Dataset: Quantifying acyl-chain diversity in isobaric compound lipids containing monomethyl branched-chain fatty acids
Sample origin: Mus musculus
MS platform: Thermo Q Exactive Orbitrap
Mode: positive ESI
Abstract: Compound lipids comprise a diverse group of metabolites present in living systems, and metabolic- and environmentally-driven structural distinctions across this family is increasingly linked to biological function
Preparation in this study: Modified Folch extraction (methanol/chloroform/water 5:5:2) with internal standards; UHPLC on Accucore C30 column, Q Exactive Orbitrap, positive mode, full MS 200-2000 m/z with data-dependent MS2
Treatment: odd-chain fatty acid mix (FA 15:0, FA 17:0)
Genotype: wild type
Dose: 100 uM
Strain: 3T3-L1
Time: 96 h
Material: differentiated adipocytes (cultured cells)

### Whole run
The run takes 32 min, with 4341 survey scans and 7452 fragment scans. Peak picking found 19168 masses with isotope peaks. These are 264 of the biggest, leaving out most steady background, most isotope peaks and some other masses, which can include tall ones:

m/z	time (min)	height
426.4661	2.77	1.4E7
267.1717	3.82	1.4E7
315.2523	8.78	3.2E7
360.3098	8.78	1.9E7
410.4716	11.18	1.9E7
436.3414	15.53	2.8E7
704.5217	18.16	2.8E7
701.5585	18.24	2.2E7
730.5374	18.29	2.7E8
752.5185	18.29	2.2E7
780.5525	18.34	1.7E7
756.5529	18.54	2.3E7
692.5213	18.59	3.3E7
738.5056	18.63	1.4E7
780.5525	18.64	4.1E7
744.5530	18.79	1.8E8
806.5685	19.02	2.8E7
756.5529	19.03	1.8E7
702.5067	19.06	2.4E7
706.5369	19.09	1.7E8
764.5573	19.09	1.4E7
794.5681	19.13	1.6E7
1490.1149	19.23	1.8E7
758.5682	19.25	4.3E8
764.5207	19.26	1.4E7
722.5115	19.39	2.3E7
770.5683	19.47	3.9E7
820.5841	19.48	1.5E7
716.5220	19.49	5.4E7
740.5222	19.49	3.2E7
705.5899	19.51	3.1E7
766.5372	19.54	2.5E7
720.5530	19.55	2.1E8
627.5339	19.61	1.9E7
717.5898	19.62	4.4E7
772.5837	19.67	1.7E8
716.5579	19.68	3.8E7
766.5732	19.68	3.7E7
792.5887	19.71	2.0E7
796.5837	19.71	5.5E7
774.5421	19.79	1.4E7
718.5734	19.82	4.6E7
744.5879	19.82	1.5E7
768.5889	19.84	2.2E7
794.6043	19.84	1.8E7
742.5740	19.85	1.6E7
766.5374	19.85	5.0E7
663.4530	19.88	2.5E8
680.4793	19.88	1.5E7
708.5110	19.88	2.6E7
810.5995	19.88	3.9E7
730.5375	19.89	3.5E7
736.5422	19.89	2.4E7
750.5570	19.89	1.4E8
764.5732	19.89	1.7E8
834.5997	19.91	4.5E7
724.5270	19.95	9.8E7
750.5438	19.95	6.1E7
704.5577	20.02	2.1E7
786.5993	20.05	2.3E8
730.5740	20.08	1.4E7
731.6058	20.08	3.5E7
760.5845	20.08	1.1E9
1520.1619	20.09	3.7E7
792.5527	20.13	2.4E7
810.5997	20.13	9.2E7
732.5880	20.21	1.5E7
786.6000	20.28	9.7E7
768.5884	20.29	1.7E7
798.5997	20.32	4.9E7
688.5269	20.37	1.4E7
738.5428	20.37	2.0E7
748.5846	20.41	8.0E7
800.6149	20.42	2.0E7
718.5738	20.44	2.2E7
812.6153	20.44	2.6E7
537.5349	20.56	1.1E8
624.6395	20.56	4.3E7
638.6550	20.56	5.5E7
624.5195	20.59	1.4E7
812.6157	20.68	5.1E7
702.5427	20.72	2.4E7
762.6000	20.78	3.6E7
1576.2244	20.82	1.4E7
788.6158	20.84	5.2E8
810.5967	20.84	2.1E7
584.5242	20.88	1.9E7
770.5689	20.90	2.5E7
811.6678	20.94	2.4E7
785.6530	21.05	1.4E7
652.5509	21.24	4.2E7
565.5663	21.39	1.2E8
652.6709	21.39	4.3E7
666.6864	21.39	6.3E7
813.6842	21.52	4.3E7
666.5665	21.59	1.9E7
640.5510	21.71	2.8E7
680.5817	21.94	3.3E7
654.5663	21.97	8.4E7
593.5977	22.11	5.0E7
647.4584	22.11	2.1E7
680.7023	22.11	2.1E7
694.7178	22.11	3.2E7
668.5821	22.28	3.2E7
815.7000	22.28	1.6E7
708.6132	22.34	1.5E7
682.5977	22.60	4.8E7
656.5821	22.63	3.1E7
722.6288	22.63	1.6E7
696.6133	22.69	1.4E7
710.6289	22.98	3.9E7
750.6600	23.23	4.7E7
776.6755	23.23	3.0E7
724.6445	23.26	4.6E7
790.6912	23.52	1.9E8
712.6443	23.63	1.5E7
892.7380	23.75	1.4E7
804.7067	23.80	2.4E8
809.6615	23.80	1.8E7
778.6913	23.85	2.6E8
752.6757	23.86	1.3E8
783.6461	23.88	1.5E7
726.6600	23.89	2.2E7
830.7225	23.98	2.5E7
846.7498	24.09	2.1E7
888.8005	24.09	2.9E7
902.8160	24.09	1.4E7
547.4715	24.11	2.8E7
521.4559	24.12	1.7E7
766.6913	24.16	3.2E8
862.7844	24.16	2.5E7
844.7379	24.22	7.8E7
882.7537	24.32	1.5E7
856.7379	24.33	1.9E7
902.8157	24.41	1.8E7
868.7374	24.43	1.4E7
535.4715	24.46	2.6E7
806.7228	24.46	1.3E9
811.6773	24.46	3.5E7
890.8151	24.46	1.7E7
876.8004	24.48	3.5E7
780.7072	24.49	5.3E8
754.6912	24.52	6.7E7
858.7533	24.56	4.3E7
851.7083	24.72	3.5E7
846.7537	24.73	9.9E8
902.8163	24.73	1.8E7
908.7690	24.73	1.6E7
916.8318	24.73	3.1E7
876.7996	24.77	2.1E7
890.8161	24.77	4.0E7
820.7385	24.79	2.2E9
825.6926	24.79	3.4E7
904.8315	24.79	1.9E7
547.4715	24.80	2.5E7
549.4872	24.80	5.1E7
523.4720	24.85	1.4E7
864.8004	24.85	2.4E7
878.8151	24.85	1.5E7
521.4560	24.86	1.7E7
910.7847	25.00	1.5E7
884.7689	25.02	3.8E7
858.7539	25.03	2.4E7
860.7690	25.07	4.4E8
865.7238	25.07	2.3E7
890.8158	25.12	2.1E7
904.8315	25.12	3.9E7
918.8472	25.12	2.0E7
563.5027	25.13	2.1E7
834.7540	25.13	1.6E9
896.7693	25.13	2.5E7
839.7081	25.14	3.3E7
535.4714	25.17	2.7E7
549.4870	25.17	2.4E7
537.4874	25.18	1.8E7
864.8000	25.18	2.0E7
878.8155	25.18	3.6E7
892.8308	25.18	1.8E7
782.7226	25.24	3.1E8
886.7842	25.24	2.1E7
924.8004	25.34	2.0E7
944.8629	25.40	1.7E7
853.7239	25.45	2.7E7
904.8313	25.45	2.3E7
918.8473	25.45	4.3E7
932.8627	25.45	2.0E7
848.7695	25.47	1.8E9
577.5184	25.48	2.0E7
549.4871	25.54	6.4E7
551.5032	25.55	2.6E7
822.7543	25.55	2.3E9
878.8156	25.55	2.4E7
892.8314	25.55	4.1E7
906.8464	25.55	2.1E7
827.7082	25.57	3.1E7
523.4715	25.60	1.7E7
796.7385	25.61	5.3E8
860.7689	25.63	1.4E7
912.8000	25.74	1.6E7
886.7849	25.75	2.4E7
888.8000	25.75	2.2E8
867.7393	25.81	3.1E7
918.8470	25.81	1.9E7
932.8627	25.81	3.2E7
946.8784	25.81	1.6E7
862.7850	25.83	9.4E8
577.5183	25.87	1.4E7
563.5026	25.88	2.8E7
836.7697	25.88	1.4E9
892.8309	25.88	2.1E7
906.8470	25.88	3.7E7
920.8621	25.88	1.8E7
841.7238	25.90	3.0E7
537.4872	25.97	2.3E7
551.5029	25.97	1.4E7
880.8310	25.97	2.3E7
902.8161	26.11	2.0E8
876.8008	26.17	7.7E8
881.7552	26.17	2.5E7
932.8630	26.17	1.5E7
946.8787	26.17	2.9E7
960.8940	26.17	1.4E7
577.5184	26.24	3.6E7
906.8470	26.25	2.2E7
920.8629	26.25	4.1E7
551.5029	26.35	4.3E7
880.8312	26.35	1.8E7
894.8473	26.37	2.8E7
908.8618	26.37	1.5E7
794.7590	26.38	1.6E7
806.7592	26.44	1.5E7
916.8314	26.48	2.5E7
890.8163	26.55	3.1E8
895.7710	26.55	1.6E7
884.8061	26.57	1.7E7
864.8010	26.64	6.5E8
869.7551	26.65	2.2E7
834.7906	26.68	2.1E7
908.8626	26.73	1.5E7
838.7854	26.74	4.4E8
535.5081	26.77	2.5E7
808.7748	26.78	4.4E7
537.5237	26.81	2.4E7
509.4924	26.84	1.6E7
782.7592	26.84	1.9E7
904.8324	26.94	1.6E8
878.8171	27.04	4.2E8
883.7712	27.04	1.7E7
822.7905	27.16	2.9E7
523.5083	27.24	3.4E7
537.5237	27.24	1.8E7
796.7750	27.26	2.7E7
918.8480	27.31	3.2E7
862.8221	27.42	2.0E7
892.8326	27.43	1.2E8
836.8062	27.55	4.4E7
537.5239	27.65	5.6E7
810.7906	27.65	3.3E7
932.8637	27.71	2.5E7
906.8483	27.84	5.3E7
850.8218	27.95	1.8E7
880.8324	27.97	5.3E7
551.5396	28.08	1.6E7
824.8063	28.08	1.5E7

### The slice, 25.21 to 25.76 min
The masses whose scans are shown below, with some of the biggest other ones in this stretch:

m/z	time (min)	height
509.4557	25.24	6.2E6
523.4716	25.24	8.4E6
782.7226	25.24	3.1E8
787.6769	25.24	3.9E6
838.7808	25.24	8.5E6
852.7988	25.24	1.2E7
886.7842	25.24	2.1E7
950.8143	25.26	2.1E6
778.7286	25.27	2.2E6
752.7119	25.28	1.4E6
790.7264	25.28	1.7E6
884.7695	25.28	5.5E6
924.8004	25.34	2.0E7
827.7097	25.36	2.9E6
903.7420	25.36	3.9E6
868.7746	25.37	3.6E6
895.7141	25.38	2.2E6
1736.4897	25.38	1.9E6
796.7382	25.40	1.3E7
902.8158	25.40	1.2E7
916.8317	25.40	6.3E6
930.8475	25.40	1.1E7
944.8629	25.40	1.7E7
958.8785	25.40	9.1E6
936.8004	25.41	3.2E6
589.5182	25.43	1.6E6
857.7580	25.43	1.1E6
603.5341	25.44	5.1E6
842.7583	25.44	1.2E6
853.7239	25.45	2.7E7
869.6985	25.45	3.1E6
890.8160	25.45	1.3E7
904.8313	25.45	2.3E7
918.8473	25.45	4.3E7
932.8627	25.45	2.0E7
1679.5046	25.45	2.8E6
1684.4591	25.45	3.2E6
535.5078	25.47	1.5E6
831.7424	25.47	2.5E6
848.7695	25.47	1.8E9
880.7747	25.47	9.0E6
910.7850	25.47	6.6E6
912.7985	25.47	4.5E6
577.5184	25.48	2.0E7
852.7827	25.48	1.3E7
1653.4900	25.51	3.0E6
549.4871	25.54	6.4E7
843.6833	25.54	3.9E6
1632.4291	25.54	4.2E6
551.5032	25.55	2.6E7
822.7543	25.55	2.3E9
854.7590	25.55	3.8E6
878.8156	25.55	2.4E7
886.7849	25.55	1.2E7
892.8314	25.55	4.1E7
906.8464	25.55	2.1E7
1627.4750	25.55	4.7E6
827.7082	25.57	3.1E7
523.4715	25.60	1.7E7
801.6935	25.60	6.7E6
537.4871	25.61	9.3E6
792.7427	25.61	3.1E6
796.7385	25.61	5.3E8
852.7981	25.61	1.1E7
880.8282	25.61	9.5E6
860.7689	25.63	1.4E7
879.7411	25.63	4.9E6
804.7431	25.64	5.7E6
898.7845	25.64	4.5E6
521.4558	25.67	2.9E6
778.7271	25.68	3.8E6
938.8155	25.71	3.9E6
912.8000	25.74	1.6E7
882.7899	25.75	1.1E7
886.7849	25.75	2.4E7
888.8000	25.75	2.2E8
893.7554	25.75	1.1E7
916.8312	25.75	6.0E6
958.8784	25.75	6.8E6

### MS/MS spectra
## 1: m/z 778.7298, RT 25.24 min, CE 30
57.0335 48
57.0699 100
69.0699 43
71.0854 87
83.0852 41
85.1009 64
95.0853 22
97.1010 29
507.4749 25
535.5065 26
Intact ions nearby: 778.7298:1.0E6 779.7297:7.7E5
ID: Best ion formula, uncertain: C49H96NO5+.
Peaks: 57.0335 C3H5O+; 57.0699 C4H9+; 69.0699 C5H9+; 71.0854 C5H11+; 83.0852 C6H11+; 85.1009 C6H13+; 95.0853 C7H11+; 97.1010 C7H13+; 507.4749 C33H63O3+; 535.5065 C35H67O3+

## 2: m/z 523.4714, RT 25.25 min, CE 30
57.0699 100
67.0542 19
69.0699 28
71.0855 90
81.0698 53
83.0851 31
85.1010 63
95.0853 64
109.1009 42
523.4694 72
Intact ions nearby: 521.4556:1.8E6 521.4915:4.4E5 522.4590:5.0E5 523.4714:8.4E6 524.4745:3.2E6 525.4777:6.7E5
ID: The ion is C33H63O4+. Estimated probability 1.00. Class: Glycerolipids.
Peaks: 57.0699 C4H9+; 67.0542 C5H7+; 69.0699 C5H9+; 71.0855 C5H11+; 81.0698 C6H9+; 83.0851 C6H11+; 85.1010 C6H13+; 95.0853 C7H11+; 109.1009 C8H13+; 523.4694 C33H63O4+ (precursor)

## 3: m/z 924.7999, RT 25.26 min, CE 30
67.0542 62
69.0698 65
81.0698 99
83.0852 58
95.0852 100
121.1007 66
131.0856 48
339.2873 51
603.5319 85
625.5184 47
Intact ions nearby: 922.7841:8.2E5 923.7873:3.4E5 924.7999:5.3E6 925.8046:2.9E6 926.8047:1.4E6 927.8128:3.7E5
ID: Lipid: TG 56:6 (C59H102O6, [M+NH4]+).
Peaks: 67.0542 C5H7+; 69.0698 C5H9+; 81.0698 C6H9+; 83.0852 C6H11+; 95.0852 C7H11+; 121.1007 C9H13+; 131.0856 C10H11+; 603.5319 C39H71O4+; 625.5184 C41H69O4+

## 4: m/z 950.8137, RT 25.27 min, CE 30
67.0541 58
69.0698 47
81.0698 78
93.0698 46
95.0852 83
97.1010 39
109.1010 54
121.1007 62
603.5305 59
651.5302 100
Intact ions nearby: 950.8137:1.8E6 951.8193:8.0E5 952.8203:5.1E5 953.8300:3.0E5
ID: triacylglycerol; TG 58:7; C61H104O6; [M+NH4]+.
Peaks: 67.0541 C5H7+; 69.0698 C5H9+; 81.0698 C6H9+; 93.0698 C7H9+; 95.0852 C7H11+; 97.1010 C7H13+; 109.1010 C8H13+; 121.1007 C9H13+

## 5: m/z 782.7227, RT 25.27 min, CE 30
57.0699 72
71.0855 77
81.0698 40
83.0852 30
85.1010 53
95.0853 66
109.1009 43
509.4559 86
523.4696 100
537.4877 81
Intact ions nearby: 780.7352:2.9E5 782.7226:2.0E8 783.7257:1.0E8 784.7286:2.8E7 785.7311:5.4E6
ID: Lipid: TG 45:0 (C48H92O6, [M+NH4]+). Sum composition; the individual chains are not resolved.
Peaks: 57.0699 C4H9+; 71.0855 C5H11+; 81.0698 C6H9+; 83.0852 C6H11+; 85.1010 C6H13+; 95.0853 C7H11+; 109.1009 C8H13+; 509.4559 C32H61O4+; 523.4696 C33H63O4+; 537.4877 C34H65O4+

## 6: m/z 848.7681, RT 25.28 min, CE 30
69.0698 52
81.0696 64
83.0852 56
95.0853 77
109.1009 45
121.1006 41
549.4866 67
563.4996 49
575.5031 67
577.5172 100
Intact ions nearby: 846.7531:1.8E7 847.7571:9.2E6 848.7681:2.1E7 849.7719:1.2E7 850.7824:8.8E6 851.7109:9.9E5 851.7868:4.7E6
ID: Level 3: TG 50:2 | C53H98O6 | [M+NH4]+.
Peaks: 69.0698 C5H9+; 81.0696 C6H9+; 83.0852 C6H11+; 95.0853 C7H11+; 109.1009 C8H13+; 121.1006 C9H13+; 549.4866 C35H65O4+; 575.5031 C37H67O4+; 577.5172 C37H69O4+

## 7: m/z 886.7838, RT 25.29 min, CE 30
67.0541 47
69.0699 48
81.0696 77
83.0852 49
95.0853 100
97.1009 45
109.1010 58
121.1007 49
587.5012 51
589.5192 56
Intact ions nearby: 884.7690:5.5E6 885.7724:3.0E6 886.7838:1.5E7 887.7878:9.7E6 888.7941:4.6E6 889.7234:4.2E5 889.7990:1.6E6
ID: triacylglycerol; TG 53:4; C56H100O6; [M+NH4]+.
Peaks: 67.0541 C5H7+; 69.0699 C5H9+; 81.0696 C6H9+; 83.0852 C6H11+; 95.0853 C7H11+; 97.1009 C7H13+; 109.1010 C8H13+; 121.1007 C9H13+; 587.5012 C38H67O4+; 589.5192 C38H69O4+

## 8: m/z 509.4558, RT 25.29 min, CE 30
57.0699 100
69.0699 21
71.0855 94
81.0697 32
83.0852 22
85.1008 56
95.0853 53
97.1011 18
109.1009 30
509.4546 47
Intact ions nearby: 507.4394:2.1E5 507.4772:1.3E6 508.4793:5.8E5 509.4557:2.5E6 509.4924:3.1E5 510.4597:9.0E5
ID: Comes out with scan 5, which has this ion among its fragments, so it may be a piece formed before the scan. Going by this scan only: The ion is C32H61O4+. Estimated probability 0.92. Class: Glycerolipids. May be an in-source fragment.
Peaks: 57.0699 C4H9+; 69.0699 C5H9+; 71.0855 C5H11+; 81.0697 C6H9+; 83.0852 C6H11+; 85.1008 C6H13+; 95.0853 C7H11+; 97.1011 C7H13+; 109.1009 C8H13+; 509.4546 C32H61O4+ (precursor)

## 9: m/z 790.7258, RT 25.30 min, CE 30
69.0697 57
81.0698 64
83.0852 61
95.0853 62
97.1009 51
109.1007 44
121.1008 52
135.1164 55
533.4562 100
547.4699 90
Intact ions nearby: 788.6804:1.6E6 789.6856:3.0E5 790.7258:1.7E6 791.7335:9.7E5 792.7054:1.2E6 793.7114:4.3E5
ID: Small ions: 135.1164 C10H15+, 121.1008 C9H13+, 109.1007 C8H13+, 97.1009 C7H13+, 95.0853 C7H11+, 83.0852 C6H11+, 81.0698 C6H9+, 69.0697 C5H9+. No formula scored well. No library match.

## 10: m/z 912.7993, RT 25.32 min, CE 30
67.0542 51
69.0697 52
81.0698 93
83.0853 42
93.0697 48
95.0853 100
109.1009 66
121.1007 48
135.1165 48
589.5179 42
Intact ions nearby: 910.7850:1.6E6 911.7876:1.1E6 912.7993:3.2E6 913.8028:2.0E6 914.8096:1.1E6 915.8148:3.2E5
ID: Likely formula C58H102O6 ([M+NH4]+, ion C58H106NO6+). Estimated probability 0.93. Class: Glycerolipids.
Peaks: 67.0542 C5H7+; 69.0697 C5H9+; 81.0698 C6H9+; 83.0853 C6H11+; 93.0697 C7H9+; 95.0853 C7H11+; 109.1009 C8H13+; 121.1007 C9H13+; 135.1165 C10H15+; 589.5179 C38H69O4+

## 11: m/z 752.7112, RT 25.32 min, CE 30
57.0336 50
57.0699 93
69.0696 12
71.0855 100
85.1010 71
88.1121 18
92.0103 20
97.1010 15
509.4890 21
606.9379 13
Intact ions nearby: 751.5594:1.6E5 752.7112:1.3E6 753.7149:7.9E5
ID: The ion is C47H94NO5+. Estimated probability 0.93. Class: Glycerolipids.
Peaks: 57.0336 C3H5O+; 57.0699 C4H9+; 69.0696 C5H9+; 71.0855 C5H11+; 85.1010 C6H13+; 97.1010 C7H13+

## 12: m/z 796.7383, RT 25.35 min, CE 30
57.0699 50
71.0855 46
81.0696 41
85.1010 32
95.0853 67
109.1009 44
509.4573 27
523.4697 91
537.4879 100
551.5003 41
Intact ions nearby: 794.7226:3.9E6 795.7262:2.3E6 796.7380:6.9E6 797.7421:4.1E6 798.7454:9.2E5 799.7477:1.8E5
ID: [M+NH4]+ of TG 46:0, C49H94O6 (rule-based lipid annotation). Only the total of carbons and double bonds is known.
Peaks: 57.0699 C4H9+; 71.0855 C5H11+; 81.0696 C6H9+; 85.1010 C6H13+; 95.0853 C7H11+; 109.1009 C8H13+; 523.4697 C33H63O4+; 537.4879 C34H65O4+; 551.5003 C35H67O4+

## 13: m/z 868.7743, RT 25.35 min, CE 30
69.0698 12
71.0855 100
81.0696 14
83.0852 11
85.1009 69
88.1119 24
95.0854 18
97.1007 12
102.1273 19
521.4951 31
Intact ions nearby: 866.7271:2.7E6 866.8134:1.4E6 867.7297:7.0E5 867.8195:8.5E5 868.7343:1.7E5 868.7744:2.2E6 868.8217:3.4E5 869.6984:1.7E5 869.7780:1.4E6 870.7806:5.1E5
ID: The ion is C56H102NO5+. Another ion of the same compound would help confirm this. Estimated probability 0.92.
Peaks: 69.0698 C5H9+; 71.0855 C5H11+; 81.0696 C6H9+; 83.0852 C6H11+; 85.1009 C6H13+; 88.1119 C5H14N+; 95.0854 C7H11+; 97.1007 C7H13+; 102.1273 C6H16N+; 521.4951 C37H63N+•

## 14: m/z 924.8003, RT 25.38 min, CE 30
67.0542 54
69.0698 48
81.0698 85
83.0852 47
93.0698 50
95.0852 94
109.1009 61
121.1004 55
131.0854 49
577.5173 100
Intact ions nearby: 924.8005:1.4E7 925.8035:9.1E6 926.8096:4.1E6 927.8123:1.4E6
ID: Lipid: TG 56:6 (C59H102O6, [M+NH4]+).
Peaks: 67.0542 C5H7+; 69.0698 C5H9+; 81.0698 C6H9+; 83.0852 C6H11+; 93.0698 C7H9+; 95.0852 C7H11+; 109.1009 C8H13+; 121.1004 C9H13+; 131.0854 C10H11+; 577.5173 C37H69O4+

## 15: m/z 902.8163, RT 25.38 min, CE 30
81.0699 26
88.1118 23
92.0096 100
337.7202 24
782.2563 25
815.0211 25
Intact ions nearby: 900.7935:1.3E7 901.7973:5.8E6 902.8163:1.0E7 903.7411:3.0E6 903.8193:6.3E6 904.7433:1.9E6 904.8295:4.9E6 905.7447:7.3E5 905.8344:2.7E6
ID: The ion is C57H108NO6+. Estimated probability 1.00.
Peaks: 81.0699 C6H9+

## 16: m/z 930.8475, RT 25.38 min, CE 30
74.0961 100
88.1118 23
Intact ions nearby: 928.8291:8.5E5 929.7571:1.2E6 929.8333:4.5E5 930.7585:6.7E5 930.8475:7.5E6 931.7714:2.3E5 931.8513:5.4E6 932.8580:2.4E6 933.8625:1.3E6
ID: The ion is C59H112NO6+. Estimated probability 0.97. Class: Glycerolipids.

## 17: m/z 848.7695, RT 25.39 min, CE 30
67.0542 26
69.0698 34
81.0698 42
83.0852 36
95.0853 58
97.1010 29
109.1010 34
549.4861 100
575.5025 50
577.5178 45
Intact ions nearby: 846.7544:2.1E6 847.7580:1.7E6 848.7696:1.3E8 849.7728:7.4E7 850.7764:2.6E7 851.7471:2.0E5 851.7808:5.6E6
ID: Level 3: TG 50:2 | C53H98O6 | [M+NH4]+.
Peaks: 67.0542 C5H7+; 69.0698 C5H9+; 81.0698 C6H9+; 83.0852 C6H11+; 95.0853 C7H11+; 97.1010 C7H13+; 109.1010 C8H13+; 549.4861 C35H65O4+; 575.5025 C37H67O4+; 577.5178 C37H69O4+

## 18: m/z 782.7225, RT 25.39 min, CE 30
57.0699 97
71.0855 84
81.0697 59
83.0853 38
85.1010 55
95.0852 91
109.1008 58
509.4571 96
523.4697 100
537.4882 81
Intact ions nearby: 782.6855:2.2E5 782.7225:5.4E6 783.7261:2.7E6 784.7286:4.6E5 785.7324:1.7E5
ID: triacylglycerol; TG 45:0; C48H92O6; [M+NH4]+. Only the total of carbons and double bonds is known.
Peaks: 57.0699 C4H9+; 71.0855 C5H11+; 81.0697 C6H9+; 83.0853 C6H11+; 85.1010 C6H13+; 95.0852 C7H11+; 109.1008 C8H13+; 523.4697 C33H63O4+; 537.4882 C34H65O4+

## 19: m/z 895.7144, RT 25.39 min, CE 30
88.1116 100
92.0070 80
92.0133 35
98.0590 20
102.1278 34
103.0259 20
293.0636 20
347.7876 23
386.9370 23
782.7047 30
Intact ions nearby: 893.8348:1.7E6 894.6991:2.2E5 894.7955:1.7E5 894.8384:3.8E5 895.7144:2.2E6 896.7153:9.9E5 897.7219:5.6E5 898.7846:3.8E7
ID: The ion is C55H100KO6+. Another ion of the same compound would help confirm this. Some main peaks are unassigned, so the spectrum may be mixed.

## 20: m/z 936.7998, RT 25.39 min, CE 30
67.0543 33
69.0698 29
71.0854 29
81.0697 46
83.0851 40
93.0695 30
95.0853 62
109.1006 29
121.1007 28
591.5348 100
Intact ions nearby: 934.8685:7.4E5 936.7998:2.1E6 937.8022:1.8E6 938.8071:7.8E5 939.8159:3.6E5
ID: The ion is C60H106NO6+. Estimated probability 0.99. Class: Glycerolipids.
Peaks: 67.0543 C5H7+; 69.0698 C5H9+; 71.0854 C5H11+; 81.0697 C6H9+; 83.0851 C6H11+; 93.0695 C7H9+; 95.0853 C7H11+; 109.1006 C8H13+; 121.1007 C9H13+; 591.5348 C38H71O4+

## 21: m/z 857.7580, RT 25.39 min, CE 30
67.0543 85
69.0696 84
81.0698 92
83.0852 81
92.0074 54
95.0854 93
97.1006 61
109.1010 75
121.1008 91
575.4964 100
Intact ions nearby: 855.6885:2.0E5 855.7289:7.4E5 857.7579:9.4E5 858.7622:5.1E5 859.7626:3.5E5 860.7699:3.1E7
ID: Best ion formula, uncertain: C55H101O6+. This scan alone may not settle the call. Estimated probability 0.78.
Peaks: 67.0543 C5H7+; 69.0696 C5H9+; 81.0698 C6H9+; 83.0852 C6H11+; 95.0854 C7H11+; 97.1006 C7H13+; 109.1010 C8H13+; 121.1008 C9H13+

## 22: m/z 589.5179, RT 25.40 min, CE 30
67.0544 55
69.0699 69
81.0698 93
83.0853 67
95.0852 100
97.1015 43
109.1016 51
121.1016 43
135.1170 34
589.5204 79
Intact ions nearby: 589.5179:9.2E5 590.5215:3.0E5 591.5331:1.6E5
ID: The ion is C38H69O4+. Estimated probability 0.99. Class: Glycerolipids.
Peaks: 67.0544 C5H7+; 69.0699 C5H9+; 81.0698 C6H9+; 83.0853 C6H11+; 95.0852 C7H11+; 97.1015 C7H13+; 109.1016 C8H13+; 121.1016 C9H13+; 135.1170 C10H15+; 589.5204 C38H69O4+ (precursor)

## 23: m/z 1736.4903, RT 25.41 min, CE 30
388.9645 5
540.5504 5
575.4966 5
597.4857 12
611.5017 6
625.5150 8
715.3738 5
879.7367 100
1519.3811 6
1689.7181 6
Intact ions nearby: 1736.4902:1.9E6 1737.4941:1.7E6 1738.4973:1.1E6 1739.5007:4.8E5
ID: The ion is C110H200NaO12+. Another ion of the same compound would help confirm this. Some main peaks are unassigned, so the spectrum may be mixed.

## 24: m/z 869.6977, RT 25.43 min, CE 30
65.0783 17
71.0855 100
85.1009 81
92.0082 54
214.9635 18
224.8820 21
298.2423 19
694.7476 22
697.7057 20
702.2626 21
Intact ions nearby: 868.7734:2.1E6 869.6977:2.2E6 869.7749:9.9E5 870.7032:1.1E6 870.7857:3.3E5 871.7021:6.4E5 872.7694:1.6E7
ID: Elutes with scan 6, and the two masses fit one molecule, C53H98O6, as [M+NH4]+ there and [M+K]+ here. The ion is then C53H98KO6+.
Peaks: 71.0855 C5H11+; 85.1009 C6H13+; 697.7057 C45H93O4+

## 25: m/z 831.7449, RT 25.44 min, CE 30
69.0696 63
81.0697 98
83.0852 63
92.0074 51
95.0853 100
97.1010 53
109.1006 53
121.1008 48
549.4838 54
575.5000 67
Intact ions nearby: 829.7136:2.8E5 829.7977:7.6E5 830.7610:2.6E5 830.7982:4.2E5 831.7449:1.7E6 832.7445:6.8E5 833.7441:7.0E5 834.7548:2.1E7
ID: Comes out with scan 6, and together they fit one molecule, C53H98O6, as [M+NH4]+ there and [M+H]+ here. That would make the ion C53H99O6+.
Peaks: 69.0696 C5H9+; 81.0697 C6H9+; 83.0852 C6H11+; 95.0853 C7H11+; 97.1010 C7H13+; 109.1006 C8H13+; 121.1008 C9H13+; 575.5000 C37H67O4+

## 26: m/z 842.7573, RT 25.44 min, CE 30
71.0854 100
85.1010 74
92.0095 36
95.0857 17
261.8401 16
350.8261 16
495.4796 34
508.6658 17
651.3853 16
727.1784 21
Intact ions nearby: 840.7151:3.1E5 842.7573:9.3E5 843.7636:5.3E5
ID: Small ions: 95.0857 C7H11+, 85.1010 C6H13+, 71.0854 C5H11+. No formula scored well. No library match.

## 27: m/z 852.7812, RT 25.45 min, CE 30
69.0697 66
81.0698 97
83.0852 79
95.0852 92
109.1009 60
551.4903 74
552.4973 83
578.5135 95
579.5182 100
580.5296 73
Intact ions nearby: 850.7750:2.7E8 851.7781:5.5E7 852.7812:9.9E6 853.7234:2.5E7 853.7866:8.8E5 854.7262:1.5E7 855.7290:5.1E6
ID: Small ions: 109.1009 C8H13+, 95.0852 C7H11+, 83.0852 C6H11+, 81.0698 C6H9+, 69.0697 C5H9+. No formula scored well. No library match.

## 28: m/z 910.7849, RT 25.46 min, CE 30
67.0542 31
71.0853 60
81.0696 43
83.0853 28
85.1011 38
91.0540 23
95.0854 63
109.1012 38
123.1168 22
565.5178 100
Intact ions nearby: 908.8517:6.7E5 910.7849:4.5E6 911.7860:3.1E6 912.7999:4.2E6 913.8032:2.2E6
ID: Lipid: TG 55:6 (C58H100O6, [M+NH4]+).
Peaks: 67.0542 C5H7+; 71.0853 C5H11+; 81.0696 C6H9+; 83.0853 C6H11+; 85.1011 C6H13+; 91.0540 C7H7+; 95.0854 C7H11+; 109.1012 C8H13+; 123.1168 C9H15+; 565.5178 C36H69O4+

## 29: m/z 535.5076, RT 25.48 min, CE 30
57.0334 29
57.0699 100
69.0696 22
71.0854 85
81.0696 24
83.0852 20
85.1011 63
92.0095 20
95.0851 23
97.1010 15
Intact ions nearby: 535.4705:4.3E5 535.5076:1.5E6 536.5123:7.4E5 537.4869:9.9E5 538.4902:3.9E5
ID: Ranked ion formulas (unconfirmed): C35H67O3+ 0.85. If C35H67O3+: assigned ions: 97.1010 C7H13+, 95.0851 C7H11+, 85.1011 C6H13+, 83.0852 C6H11+, 81.0696 C6H9+, 71.0854 C5H11+, 69.0696 C5H9+, 57.0699 C4H9+, 57.0334 C3H5O+. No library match.

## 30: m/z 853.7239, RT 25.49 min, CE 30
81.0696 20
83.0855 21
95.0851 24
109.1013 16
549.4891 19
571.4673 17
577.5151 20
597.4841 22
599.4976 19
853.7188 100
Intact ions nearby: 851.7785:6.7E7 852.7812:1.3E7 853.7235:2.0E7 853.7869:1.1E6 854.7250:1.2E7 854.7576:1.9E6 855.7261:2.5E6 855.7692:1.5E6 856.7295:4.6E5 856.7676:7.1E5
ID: This mass peaks at the same time as that of scan 6, and together they fit one molecule, C53H98O6, as [M+NH4]+ there and [M+Na]+ here. That would make the ion C53H98NaO6+.
Peaks: 81.0696 C6H9+; 83.0855 C6H11+; 95.0851 C7H11+; 109.1013 C8H13+; 571.4673 C35H64NaO4+; 577.5151 C35H70NaO4+; 597.4841 C37H66NaO4+; 599.4976 C37H68NaO4+; 853.7188 C53H98NaO6+ (precursor)

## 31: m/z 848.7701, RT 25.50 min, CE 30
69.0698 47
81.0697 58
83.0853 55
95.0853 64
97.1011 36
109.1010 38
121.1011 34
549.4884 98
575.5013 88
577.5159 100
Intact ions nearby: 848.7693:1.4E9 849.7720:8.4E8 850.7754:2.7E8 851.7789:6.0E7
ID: triacylglycerol; TG 50:2; C53H98O6; [M+NH4]+.
Peaks: 69.0698 C5H9+; 81.0697 C6H9+; 83.0853 C6H11+; 95.0853 C7H11+; 97.1011 C7H13+; 109.1010 C8H13+; 121.1011 C9H13+; 549.4884 C35H65O4+; 575.5013 C37H67O4+; 577.5159 C37H69O4+

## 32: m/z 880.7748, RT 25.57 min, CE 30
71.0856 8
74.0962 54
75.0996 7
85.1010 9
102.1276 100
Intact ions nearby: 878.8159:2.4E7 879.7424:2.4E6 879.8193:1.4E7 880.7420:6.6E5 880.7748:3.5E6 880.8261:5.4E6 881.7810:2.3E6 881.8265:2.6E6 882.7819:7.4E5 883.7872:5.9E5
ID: The ion is C57H102NO5+. Another ion of the same compound would help confirm this. Estimated probability 0.93.
Peaks: 71.0856 C5H11+; 74.0962 C4H12N+; 85.1010 C6H13+; 102.1276 C6H16N+

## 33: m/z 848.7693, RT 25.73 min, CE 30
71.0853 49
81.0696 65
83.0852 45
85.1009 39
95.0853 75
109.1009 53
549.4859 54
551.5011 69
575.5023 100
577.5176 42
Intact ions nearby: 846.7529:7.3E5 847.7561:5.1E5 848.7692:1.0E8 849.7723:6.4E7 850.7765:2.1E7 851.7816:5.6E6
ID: Level 3: TG 50:2 | C53H98O6 | [M+NH4]+. Only the total of carbons and double bonds is known.
Peaks: 71.0853 C5H11+; 81.0696 C6H9+; 83.0852 C6H11+; 85.1009 C6H13+; 95.0853 C7H11+; 109.1009 C8H13+; 549.4859 C35H65O4+; 551.5011 C35H67O4+; 575.5023 C37H67O4+; 577.5176 C37H69O4+

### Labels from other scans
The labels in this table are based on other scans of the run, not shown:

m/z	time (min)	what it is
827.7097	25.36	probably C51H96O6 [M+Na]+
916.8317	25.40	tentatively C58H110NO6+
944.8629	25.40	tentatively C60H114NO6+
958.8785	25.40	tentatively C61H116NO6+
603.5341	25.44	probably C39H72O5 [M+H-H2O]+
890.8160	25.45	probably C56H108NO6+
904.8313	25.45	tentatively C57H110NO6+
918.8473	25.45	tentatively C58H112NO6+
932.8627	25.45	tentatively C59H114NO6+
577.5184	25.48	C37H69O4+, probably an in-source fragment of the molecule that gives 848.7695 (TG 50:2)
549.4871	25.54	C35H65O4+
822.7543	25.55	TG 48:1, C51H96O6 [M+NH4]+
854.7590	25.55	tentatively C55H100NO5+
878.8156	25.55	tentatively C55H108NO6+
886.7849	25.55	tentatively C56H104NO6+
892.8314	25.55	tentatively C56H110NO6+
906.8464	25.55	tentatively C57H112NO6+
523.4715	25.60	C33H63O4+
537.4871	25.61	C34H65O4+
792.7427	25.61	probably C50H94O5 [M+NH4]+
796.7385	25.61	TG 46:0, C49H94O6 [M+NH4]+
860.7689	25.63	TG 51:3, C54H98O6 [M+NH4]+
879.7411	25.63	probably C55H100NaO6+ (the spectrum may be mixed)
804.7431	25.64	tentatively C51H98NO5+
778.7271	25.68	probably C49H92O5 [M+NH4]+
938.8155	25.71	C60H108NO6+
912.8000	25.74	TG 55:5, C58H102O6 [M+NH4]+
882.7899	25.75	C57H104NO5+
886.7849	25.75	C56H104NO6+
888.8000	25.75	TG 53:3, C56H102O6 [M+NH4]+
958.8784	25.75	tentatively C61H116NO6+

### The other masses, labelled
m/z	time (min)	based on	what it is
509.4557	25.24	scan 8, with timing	C32H61O4+, probably an in-source fragment of the molecule that gives 782.7226 (TG 45:0)
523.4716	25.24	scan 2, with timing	C33H63O4+, probably an in-source fragment of the molecule that gives 782.7226 (TG 45:0)
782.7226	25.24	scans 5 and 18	TG 45:0, C48H92O6 [M+NH4]+
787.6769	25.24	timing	probably [M+Na]+ of the molecule that gives 782.7226 (TG 45:0)
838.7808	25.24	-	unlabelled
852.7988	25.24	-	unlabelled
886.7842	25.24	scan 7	TG 53:4, C56H100O6 [M+NH4]+
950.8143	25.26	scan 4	TG 58:7, C61H104O6 [M+NH4]+
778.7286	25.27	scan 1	tentatively C49H96NO5+
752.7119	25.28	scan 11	C47H94NO5+
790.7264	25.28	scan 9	unlabelled
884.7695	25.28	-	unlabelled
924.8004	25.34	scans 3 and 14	TG 56:6, C59H102O6 [M+NH4]+
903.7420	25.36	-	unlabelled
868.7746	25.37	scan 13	probably C56H102NO5+
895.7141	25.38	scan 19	probably C55H100KO6+ (the spectrum may be mixed)
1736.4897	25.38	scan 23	probably C110H200NaO12+ (the spectrum may be mixed)
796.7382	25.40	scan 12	TG 46:0, C49H94O6 [M+NH4]+
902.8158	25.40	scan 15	C57H108NO6+
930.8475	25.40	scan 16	C59H112NO6+
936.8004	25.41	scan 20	C60H106NO6+
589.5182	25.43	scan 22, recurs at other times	C38H69O4+ (perhaps background, or a peak's tail)
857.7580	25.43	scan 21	tentatively C55H101O6+
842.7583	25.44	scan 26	unlabelled
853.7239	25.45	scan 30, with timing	probably [M+Na]+ of the molecule that gives 848.7695 (TG 50:2)
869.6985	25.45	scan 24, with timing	probably [M+K]+ of the molecule that gives 848.7695 (TG 50:2)
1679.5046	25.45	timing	probably [2M+NH4]+ of the molecule that gives 848.7695 (TG 50:2)
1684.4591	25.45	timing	probably [2M+Na]+ of the molecule that gives 848.7695 (TG 50:2)
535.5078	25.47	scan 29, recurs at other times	unlabelled (perhaps background, or a peak's tail)
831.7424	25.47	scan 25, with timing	probably [M+H]+ of the molecule that gives 848.7695 (TG 50:2)
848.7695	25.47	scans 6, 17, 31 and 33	TG 50:2, C53H98O6 [M+NH4]+
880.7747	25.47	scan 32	probably C57H102NO5+
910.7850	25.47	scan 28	TG 55:6, C58H100O6 [M+NH4]+
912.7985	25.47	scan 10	probably C58H102O6 [M+NH4]+
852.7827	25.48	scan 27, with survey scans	probably an isotope peak of 848.7695
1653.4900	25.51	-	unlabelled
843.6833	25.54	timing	probably [M+K]+ of the molecule that gives 822.7543 (TG 48:1)
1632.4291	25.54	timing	probably [2M+Na]+ of the molecule that gives 822.7543 (TG 48:1)
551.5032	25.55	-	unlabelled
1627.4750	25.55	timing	probably [2M+NH4]+ of the molecule that gives 822.7543 (TG 48:1)
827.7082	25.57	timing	probably [M+Na]+ of the molecule that gives 822.7543 (TG 48:1)
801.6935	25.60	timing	probably [M+Na]+ of the molecule that gives 796.7385 (TG 46:0)
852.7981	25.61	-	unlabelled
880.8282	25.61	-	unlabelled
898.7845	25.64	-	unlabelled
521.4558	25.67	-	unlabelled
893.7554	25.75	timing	probably [M+Na]+ of the molecule that gives 888.8000 (TG 53:3)
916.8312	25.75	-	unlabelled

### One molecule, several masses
- At 25.24 min, 4 masses probably come from one molecule, TG 45:0 (C48H92O6): 782.7226 [M+NH4]+, 787.6769 [M+Na]+, 509.4557 fragment and 523.4716 fragment.
- At 25.47 min, 7 masses probably come from one molecule, TG 50:2 (C53H98O6): 848.7695 [M+NH4]+, 831.7424 [M+H]+, 853.7239 [M+Na]+, 869.6985 [M+K]+, 1684.4591 [2M+Na]+, 1679.5046 [2M+NH4]+ and 577.5184 fragment.
- At 25.55 min, 5 masses probably come from one molecule, TG 48:1 (C51H96O6): 822.7543 [M+NH4]+, 827.7082 [M+Na]+, 843.6833 [M+K]+, 1632.4291 [2M+Na]+ and 1627.4750 [2M+NH4]+.
- At 25.61 min, 2 masses probably come from one molecule, TG 46:0 (C49H94O6): 796.7385 [M+NH4]+ and 801.6935 [M+Na]+.
- At 25.75 min, 2 masses probably come from one molecule, TG 53:3 (C56H102O6): 888.8000 [M+NH4]+ and 893.7554 [M+Na]+.